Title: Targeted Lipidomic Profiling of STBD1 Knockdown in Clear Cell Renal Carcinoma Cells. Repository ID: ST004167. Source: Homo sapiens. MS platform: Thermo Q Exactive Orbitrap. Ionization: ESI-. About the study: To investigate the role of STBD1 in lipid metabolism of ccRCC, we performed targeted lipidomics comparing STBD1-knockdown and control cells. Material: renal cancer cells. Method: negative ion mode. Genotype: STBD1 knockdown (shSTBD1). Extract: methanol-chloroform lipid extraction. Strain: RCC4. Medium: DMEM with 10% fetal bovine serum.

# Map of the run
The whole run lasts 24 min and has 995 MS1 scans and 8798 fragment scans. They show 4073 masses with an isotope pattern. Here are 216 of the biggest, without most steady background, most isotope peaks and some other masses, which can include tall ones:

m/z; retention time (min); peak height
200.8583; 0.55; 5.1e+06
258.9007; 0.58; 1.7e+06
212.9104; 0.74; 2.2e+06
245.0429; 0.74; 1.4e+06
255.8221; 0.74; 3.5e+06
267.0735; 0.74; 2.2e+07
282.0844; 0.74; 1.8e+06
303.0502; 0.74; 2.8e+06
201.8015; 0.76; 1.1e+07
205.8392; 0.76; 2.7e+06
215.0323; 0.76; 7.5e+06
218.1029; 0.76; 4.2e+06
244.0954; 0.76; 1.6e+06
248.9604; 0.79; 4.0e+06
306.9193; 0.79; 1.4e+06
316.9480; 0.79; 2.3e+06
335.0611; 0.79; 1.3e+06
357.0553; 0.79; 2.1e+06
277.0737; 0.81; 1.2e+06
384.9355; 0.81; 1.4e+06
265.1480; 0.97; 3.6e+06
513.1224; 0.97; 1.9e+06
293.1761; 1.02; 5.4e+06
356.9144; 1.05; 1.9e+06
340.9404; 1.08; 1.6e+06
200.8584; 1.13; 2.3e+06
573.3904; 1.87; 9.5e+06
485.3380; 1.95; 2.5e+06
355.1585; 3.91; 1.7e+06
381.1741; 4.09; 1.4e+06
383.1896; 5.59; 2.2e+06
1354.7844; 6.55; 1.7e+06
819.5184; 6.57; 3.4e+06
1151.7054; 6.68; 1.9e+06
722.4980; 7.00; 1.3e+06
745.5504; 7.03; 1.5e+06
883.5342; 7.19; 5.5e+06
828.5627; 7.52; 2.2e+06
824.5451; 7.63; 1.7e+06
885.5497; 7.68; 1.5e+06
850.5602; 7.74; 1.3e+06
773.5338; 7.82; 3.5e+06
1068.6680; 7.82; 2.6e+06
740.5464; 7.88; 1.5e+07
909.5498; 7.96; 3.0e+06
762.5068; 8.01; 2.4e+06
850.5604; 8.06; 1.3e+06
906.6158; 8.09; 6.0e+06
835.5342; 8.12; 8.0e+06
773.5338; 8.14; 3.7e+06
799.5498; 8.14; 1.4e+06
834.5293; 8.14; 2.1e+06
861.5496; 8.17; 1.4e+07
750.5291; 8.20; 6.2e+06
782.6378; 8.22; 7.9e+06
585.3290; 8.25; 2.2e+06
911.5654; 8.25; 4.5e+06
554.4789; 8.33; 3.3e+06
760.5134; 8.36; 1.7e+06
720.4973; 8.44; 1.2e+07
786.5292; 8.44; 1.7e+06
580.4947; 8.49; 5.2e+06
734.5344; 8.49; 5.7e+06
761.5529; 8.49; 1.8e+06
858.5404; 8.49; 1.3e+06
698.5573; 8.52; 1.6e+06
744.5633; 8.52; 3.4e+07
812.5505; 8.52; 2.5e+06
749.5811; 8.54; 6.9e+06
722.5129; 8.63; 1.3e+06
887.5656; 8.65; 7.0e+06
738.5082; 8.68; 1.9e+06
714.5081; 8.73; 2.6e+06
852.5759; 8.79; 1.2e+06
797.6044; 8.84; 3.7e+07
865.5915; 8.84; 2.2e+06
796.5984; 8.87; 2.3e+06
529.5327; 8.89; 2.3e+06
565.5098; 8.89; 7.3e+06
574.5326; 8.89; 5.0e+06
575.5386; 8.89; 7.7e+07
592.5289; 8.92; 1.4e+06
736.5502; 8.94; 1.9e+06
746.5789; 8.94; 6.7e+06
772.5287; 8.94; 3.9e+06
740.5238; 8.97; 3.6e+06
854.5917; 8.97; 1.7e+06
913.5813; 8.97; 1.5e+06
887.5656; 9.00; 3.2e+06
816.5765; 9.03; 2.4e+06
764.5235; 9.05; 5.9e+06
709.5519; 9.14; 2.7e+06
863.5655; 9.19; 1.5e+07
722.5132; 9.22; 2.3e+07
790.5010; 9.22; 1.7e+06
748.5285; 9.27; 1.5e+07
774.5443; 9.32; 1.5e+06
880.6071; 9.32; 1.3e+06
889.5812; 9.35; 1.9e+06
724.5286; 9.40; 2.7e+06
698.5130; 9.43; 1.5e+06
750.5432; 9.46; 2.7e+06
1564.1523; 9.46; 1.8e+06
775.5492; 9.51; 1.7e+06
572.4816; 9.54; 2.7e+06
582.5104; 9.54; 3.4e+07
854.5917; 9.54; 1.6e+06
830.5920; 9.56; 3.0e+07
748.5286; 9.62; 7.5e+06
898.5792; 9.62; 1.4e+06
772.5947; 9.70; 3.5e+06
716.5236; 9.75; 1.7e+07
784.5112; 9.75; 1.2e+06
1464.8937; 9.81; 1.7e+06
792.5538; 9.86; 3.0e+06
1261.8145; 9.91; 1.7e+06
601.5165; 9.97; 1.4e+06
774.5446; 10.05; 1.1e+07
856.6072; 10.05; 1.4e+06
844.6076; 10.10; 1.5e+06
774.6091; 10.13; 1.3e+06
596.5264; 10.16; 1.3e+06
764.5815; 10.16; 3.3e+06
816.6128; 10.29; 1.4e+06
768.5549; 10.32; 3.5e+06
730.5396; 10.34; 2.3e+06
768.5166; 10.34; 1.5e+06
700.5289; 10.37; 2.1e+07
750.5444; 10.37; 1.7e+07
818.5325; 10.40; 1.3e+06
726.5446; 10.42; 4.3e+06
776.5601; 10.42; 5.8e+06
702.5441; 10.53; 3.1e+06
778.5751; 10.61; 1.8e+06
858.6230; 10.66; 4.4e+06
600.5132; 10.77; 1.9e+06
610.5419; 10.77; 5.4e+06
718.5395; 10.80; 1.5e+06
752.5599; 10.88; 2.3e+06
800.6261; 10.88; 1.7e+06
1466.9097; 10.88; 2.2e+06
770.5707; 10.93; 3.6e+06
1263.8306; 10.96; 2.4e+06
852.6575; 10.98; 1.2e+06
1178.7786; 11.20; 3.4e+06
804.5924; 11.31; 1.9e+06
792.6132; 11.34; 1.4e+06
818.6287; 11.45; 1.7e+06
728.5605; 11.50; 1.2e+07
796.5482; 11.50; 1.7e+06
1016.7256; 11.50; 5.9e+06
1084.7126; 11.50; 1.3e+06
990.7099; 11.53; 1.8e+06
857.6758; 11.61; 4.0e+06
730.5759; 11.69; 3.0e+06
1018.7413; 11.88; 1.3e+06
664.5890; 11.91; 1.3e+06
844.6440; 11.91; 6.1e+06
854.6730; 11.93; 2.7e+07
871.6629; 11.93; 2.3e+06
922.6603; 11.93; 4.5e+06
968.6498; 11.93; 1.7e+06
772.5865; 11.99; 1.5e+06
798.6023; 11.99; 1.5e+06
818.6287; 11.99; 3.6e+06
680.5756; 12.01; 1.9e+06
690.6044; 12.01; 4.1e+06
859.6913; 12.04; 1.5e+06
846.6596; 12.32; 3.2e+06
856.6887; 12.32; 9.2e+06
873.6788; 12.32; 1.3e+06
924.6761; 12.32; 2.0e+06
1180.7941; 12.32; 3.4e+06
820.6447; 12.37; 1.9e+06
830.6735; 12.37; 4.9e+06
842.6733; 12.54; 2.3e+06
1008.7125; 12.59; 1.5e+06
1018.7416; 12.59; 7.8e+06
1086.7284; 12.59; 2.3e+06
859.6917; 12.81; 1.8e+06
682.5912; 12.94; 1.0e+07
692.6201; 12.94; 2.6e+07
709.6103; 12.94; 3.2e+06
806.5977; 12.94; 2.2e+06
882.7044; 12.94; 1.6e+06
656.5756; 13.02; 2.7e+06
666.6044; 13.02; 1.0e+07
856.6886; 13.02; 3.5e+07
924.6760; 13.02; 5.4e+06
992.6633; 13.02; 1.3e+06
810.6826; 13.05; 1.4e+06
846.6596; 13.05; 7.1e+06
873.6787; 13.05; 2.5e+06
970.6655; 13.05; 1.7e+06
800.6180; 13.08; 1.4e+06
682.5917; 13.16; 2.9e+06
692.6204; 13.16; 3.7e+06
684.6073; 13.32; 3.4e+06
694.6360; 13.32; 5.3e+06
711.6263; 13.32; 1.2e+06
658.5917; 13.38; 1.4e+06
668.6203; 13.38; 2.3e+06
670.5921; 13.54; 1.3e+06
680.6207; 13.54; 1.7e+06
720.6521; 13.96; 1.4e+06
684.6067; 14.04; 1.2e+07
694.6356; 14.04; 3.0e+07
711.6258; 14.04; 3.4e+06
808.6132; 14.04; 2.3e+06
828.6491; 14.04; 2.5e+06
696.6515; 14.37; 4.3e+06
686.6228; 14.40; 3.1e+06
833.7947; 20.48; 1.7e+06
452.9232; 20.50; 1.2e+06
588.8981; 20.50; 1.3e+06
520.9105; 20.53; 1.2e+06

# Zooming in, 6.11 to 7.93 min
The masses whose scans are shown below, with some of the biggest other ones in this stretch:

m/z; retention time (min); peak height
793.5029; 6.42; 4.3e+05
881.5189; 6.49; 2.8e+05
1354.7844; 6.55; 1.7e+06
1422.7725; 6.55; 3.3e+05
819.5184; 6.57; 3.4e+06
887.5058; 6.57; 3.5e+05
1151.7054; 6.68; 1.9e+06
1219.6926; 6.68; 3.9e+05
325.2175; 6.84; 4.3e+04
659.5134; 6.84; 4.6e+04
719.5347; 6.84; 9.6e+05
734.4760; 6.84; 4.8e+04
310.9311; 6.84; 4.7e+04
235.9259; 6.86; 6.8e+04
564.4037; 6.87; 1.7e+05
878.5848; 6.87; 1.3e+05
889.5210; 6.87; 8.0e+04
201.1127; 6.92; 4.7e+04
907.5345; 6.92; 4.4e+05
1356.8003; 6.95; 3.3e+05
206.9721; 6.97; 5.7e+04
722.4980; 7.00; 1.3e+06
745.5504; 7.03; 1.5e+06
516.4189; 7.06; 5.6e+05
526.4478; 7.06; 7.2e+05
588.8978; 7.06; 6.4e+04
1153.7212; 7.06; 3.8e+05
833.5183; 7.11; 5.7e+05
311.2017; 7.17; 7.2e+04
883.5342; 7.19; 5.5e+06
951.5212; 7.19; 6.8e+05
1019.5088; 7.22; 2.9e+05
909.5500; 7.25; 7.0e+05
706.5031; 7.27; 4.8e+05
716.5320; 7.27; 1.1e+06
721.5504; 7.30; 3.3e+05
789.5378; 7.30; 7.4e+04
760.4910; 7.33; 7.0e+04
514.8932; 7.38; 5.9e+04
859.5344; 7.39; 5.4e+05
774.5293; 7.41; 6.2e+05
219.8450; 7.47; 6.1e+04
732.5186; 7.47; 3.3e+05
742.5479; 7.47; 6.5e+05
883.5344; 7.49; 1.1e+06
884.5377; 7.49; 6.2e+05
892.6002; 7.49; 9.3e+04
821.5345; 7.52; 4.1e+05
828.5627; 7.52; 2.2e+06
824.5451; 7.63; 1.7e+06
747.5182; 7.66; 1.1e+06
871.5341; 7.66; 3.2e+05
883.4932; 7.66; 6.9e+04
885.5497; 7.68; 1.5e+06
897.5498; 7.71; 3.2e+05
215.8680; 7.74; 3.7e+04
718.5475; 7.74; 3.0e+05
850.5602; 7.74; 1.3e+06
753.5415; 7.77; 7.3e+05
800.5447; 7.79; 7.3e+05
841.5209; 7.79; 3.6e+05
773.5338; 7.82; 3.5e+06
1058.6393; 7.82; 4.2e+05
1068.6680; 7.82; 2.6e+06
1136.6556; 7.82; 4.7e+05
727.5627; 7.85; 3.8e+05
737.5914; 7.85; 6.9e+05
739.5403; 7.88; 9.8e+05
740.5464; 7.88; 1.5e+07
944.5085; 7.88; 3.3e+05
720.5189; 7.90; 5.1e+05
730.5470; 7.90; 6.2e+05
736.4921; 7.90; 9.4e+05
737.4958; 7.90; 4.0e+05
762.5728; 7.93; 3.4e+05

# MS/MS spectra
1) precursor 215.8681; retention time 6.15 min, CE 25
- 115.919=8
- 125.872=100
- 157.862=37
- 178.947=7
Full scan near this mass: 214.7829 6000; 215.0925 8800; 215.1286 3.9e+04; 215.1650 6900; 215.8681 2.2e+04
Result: Reads as inorganic or metal-containing ion. (p = 0.65)

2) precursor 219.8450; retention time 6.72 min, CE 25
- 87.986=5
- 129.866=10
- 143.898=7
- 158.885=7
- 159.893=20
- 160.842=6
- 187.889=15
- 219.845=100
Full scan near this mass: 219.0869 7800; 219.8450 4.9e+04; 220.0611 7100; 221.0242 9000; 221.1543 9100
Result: Reads as inorganic or metal-containing ion. (p = 0.80)

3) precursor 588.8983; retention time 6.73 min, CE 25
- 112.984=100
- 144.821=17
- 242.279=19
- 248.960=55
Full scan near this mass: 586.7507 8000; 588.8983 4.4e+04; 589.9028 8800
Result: Reads as inorganic or metal-containing ion. (p = 0.65)

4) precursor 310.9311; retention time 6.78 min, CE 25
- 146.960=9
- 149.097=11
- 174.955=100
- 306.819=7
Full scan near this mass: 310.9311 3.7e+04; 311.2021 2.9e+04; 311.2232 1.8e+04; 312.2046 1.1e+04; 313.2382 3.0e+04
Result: Reads as inorganic or metal-containing ion. (p = 0.65) The spectrum may be mixed.

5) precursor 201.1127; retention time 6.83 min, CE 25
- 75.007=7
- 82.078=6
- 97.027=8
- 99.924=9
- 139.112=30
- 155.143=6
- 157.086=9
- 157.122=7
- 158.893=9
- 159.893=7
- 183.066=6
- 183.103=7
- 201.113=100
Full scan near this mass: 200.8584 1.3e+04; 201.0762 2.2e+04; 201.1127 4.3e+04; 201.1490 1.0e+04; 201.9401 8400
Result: Best ion formula, uncertain: C10H17O4-. A better scan would help confirm this. The spectrum may be mixed.

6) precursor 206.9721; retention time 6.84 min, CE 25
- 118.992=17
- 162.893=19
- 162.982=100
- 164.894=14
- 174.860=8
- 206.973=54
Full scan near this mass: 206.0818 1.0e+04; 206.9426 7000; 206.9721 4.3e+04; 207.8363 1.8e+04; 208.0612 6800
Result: Reads as inorganic or metal-containing ion. (p = 0.80)

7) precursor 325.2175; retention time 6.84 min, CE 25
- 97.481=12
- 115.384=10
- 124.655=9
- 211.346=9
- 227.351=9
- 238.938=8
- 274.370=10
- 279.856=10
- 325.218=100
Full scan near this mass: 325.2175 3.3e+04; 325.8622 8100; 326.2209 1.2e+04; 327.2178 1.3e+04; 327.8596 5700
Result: Best ion formula, uncertain: C22H29O2-. A better scan would help confirm this.

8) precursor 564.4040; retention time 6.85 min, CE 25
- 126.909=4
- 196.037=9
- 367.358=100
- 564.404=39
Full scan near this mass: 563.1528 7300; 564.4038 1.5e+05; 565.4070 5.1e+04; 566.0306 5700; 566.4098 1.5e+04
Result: Probably LPE 24:0, C29H60NO7P, as [M-H]-. (p = 0.78).
Peaks:
  564.404 precursor
  367.358 C24H47O2- (loss of C5H12NO5P)
  196.037 C5H11NO5P-

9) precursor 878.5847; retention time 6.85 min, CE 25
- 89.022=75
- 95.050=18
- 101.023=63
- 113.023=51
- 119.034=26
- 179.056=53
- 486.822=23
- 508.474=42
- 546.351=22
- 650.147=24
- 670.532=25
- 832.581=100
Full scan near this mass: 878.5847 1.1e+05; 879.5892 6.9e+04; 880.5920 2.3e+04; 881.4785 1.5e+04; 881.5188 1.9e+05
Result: Ion formula C45H84NO15-; adduct and structure open.

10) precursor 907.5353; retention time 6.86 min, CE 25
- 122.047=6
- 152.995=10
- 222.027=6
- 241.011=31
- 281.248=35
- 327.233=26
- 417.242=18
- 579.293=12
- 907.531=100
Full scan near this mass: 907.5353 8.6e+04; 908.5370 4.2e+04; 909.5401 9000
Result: Fragments are those of a phosphatidylinositol. Mass fits PI 18:1_22:6, C49H81O13P, as [M-H]-.
Peaks:
  907.531 precursor
  579.293 C27H48O11P-
  417.242 C28H33O3-
  327.233 C22H31O2-
  281.248 C18H33O2-
  241.011 C6H10O8P-
  152.995 C3H6O5P-

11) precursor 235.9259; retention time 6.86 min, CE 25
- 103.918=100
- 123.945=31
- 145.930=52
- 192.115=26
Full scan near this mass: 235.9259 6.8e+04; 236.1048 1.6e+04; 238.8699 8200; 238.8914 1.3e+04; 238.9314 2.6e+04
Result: Reads as inorganic or metal-containing ion. (p = 0.65)

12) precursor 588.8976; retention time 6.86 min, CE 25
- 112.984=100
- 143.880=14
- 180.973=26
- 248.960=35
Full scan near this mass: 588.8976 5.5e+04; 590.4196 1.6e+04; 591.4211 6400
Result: Reads as inorganic or metal-containing ion. (p = 0.80)

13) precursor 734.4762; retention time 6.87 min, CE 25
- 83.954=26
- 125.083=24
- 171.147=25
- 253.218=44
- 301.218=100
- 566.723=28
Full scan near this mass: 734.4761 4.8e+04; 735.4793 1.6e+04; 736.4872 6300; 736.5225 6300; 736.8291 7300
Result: Probably PE 36:6, C41H70NO8P, as [M-H]-. (p = 0.85).
Peaks:
  301.218 C20H29O2-
  253.218 C16H29O2-

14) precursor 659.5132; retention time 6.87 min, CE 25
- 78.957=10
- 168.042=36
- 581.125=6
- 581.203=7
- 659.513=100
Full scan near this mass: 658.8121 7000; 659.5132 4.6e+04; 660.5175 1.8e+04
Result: Likely formula C36H73N2O6P ([M-H]-, ion C36H72N2O6P-). (p = 0.78).
Peaks:
  659.513 precursor
  168.042 C4H11NO4P-
Structure candidates for C36H73N2O6P [M-H]-, most likely first:
  11% CCCC(C)(C)CC(C)(C)CCC=CC(O)C(C)(COP(=O)(O)OCCN(C)C)NC(=O)CCCC(C)(C)CC(C)(C)CCC
  89% not listed

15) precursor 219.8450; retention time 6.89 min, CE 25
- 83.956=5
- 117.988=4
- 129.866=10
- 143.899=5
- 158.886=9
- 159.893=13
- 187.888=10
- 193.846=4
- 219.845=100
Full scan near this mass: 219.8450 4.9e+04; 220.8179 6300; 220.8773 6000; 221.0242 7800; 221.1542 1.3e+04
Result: Reads as inorganic or metal-containing ion. (p = 0.80)

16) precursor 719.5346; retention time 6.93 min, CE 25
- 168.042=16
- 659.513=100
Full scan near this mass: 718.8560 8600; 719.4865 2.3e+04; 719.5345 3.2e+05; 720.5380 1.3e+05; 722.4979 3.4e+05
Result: [M+HCOO]- of SM 32:1;O2, C37H75N2O6P (rule-based lipid annotation). Only the total of carbons and double bonds is known.
Peaks:
  659.513 C36H72N2O6P- (loss of C2H4O2)
  168.042 C4H11NO4P-

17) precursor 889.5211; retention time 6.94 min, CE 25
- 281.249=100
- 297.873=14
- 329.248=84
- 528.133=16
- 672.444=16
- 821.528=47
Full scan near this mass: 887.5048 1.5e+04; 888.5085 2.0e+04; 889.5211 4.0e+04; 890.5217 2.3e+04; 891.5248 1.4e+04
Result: Best ion formula, uncertain: C47H79NaO12P-.
Peaks:
  329.248 C22H33O2-
  281.249 C18H33O2-

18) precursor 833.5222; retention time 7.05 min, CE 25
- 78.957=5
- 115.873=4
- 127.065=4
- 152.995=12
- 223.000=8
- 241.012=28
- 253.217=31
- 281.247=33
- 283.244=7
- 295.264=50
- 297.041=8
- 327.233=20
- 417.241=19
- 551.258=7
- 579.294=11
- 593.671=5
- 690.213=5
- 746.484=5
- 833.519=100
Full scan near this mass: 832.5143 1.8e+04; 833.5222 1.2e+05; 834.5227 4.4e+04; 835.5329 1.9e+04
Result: Ion formula C43H78O13P-; adduct and structure open. (p = 0.99). Likely class: Glycerophospholipids.
Peaks:
  833.519 precursor
  579.294 C27H48O11P-
  417.241 C21H38O6P-
  327.233 C22H31O2-
  297.041 C16H9O6-
  295.264 C19H35O2-
  283.244 C21H31-
  253.217 C16H29O2-
  241.012 C6H10O8P-
  223.000 C6H8O7P-
  152.995 C3H6O5P-

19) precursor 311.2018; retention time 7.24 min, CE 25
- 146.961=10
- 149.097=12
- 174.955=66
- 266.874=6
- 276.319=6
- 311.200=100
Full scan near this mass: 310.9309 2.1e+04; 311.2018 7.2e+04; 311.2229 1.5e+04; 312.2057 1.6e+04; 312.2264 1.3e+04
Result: Best ion formula, uncertain: C21H27O2-.

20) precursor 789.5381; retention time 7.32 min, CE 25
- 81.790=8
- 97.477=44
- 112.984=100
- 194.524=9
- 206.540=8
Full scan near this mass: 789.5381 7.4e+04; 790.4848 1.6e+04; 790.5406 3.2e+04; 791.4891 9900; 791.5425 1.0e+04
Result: Best ion formula, uncertain: C39H79N2NaO10P-. Another ion of the same compound would help confirm this.

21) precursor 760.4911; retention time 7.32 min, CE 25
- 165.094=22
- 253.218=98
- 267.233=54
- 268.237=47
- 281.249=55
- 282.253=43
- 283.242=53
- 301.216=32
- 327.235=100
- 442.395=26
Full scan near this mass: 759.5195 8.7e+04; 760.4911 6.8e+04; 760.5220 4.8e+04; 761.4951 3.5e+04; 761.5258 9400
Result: Ion formula C43H71NO8P-; adduct and structure open.

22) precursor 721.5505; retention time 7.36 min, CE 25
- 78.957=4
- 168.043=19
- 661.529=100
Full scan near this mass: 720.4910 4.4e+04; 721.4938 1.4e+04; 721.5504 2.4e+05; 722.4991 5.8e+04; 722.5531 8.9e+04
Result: SM 32:0;O2, C37H77N2O6P, [M+HCOO]-; sphingomyelin by its class-specific fragments. Sum composition; the individual chains are not resolved.
Peaks:
  661.529 C36H74N2O6P- (loss of C2H4O2)
  168.043 C4H11NO4P-

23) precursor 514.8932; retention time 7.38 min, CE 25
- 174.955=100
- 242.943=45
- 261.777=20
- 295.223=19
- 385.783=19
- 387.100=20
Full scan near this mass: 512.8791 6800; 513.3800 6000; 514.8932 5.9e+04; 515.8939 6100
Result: Reads as inorganic or metal-containing ion. (p = 0.80)

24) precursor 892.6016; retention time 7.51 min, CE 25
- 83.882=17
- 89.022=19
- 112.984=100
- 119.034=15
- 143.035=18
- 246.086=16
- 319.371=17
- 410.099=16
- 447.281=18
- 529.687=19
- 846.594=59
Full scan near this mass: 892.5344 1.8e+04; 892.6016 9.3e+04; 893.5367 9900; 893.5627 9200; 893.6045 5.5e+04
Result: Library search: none. Formula: undetermined. Losses from the precursor: CH2O2 to 846.594.

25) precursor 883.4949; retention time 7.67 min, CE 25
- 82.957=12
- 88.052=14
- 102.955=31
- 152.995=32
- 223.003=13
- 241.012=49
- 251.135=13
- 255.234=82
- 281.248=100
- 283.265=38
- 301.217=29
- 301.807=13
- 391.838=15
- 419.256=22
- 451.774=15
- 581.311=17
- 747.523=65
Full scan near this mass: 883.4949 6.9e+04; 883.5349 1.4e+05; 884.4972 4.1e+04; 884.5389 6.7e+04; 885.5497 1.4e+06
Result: Best ion formula, uncertain: C44H75F3O12P-. The spectrum may be mixed.
Peaks:
  283.265 C18H35O2-
  281.248 C18H33O2-

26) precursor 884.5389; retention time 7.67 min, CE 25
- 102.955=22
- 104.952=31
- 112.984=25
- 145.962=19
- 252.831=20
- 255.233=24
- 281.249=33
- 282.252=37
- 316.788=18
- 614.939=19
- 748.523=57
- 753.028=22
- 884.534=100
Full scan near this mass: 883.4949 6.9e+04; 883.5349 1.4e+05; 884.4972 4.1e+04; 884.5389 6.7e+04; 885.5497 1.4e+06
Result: Ion formula C47H80O13P-; adduct and structure open. The selected precursor is its M+1 isotope peak.

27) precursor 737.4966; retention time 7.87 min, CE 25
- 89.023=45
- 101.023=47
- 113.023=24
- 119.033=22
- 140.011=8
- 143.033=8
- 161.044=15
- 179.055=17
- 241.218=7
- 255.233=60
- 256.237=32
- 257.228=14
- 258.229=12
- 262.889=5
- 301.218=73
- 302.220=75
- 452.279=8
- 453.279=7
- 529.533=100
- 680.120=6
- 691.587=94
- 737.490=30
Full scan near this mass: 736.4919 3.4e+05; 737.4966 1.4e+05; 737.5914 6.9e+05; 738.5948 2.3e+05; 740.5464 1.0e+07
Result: Ion formula C41H71NO8P-; adduct and structure open. The selected precursor is its M+1 isotope peak. The spectrum may be mixed.

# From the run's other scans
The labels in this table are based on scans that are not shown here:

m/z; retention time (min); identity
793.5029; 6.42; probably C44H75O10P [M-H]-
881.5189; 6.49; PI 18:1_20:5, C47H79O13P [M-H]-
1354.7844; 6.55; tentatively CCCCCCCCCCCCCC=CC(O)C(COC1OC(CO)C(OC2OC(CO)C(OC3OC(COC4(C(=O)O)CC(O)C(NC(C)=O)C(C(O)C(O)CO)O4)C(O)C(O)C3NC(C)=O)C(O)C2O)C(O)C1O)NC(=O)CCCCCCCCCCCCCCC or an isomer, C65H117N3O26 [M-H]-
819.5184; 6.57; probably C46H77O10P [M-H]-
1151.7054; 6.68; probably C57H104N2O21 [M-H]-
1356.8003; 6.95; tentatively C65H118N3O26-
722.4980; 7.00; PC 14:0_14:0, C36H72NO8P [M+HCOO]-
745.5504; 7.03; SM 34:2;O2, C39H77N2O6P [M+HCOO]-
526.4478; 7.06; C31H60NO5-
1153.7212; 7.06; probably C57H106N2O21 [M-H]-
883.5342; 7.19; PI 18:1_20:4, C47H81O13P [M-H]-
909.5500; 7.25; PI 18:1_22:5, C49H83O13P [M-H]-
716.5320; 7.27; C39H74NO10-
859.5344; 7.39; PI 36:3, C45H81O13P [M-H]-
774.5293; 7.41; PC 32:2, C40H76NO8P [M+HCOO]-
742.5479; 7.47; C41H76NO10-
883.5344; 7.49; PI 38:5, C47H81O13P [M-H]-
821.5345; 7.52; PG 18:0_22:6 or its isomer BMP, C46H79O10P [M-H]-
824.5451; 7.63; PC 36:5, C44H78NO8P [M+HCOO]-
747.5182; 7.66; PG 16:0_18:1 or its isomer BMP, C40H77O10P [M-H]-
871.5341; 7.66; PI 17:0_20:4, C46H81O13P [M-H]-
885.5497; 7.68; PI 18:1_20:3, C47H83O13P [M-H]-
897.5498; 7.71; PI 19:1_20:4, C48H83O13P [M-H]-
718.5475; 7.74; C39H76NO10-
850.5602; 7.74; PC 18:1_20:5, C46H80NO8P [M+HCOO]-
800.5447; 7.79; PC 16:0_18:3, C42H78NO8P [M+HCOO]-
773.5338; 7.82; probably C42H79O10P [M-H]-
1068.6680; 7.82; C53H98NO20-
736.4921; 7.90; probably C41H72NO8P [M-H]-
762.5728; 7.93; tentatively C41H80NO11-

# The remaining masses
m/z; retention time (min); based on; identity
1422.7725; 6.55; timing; probably [M-H+HCOONa]- of the molecule that gives 1354.7844 (C65H117N3O26)
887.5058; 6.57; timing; probably [M-H+HCOONa]- of the molecule that gives 819.5184 (C46H77O10P)
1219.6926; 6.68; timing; probably [M-H+HCOONa]- of the molecule that gives 1151.7054 (C57H104N2O21)
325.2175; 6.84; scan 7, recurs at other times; tentatively C22H29O2- (perhaps background, or a peak's tail)
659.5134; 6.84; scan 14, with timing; C36H72N2O6P-, probably an in-source fragment of the molecule that gives 719.5347 (SM 32:1;O2)
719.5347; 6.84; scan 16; SM 32:1;O2, C37H75N2O6P [M+HCOO]-
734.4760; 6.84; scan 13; likely PE 36:6, C41H70NO8P [M-H]-
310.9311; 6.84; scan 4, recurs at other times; probably an inorganic or metal-containing ion (perhaps background, or a peak's tail)
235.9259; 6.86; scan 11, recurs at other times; probably an inorganic or metal-containing ion (perhaps background, or a peak's tail)
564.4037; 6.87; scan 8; likely LPE 24:0, C29H60NO7P [M-H]-
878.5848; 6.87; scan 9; probably C45H84NO15-
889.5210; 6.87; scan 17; tentatively C47H79NaO12P-
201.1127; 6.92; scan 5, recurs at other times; tentatively C10H17O4- (the spectrum may be mixed) (perhaps background, or a peak's tail)
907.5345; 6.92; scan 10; PI 18:1_22:6, C49H81O13P [M-H]-
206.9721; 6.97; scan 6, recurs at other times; probably an inorganic or metal-containing ion (perhaps background, or a peak's tail)
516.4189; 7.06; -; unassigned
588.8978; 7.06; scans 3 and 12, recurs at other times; probably an inorganic or metal-containing ion (perhaps background, or a peak's tail)
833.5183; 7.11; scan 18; C43H78O13P-
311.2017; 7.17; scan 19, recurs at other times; tentatively C21H27O2- (perhaps background, or a peak's tail)
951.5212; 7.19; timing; probably [M-H+HCOONa]- of the molecule that gives 883.5342 (PI 18:1_20:4)
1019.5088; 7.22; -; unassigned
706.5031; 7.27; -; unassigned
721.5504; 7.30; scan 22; SM 32:0;O2, C37H77N2O6P [M+HCOO]-
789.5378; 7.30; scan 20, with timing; probably [M+HCOO+HCOONa]- of the molecule that gives 721.5504 (SM 32:0;O2)
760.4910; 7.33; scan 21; probably C43H71NO8P-
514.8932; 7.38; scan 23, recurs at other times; probably an inorganic or metal-containing ion (perhaps background, or a peak's tail)
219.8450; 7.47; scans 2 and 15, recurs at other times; probably an inorganic or metal-containing ion (perhaps background, or a peak's tail)
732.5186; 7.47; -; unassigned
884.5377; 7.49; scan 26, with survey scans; probably an isotope peak of 883.5344
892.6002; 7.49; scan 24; unassigned
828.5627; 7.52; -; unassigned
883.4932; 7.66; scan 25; tentatively C44H75F3O12P- (the spectrum may be mixed)
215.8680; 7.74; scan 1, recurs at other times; probably an inorganic or metal-containing ion (perhaps background, or a peak's tail)
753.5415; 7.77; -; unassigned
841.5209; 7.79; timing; probably [M-H+HCOONa]- of the molecule that gives 773.5338 (C42H79O10P)
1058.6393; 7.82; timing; probably [M+Cl]- of the molecule that gives 1068.6680 (C52H97NO18)
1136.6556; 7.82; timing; probably [M+HCOO+HCOONa]- of the molecule that gives 1068.6680 (C52H97NO18)
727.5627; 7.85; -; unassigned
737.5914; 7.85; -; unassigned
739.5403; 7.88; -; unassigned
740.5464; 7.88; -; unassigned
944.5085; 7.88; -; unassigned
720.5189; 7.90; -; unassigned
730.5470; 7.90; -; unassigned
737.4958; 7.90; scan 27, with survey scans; probably an isotope peak of 736.4921

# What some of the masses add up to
- At 6.55 min, 2 masses probably come from one molecule, tentatively CCCCCCCCCCCCCC=CC(O)C(COC1OC(CO)C(OC2OC(CO)C(OC3OC(COC4(C(=O)O)CC(O)C(NC(C)=O)C(C(O)C(O)CO)O4)C(O)C(O)C3NC(C)=O)C(O)C2O)C(O)C1O)NC(=O)CCCCCCCCCCCCCCC or an isomer (C65H117N3O26): 1354.7844 [M-H]- and 1422.7725 [M-H+HCOONa]-.
- At 6.57 min, 2 masses probably come from one molecule, C46H77O10P: 819.5184 [M-H]- and 887.5058 [M-H+HCOONa]-.
- At 6.68 min, 2 masses probably come from one molecule, C57H104N2O21: 1151.7054 [M-H]- and 1219.6926 [M-H+HCOONa]-.
- At 6.84 min, 2 masses probably come from one molecule, SM 32:1;O2 (C37H75N2O6P): 719.5347 [M+HCOO]- and 659.5134 fragment.
- At 7.19 min, 2 masses probably come from one molecule, PI 18:1_20:4 (C47H81O13P): 883.5342 [M-H]- and 951.5212 [M-H+HCOONa]-.
- At 7.30 min, 2 masses probably come from one molecule, SM 32:0;O2 (C37H77N2O6P): 721.5504 [M+HCOO]- and 789.5378 [M+HCOO+HCOONa]-.
- At 7.82 min, 2 masses probably come from one molecule, C42H79O10P: 773.5338 [M-H]- and 841.5209 [M-H+HCOONa]-.
- At 7.82 min, 3 masses probably come from one molecule, C52H97NO18: 1068.6680 [M+HCOO]-, 1058.6393 [M+Cl]- and 1136.6556 [M+HCOO+HCOONa]-.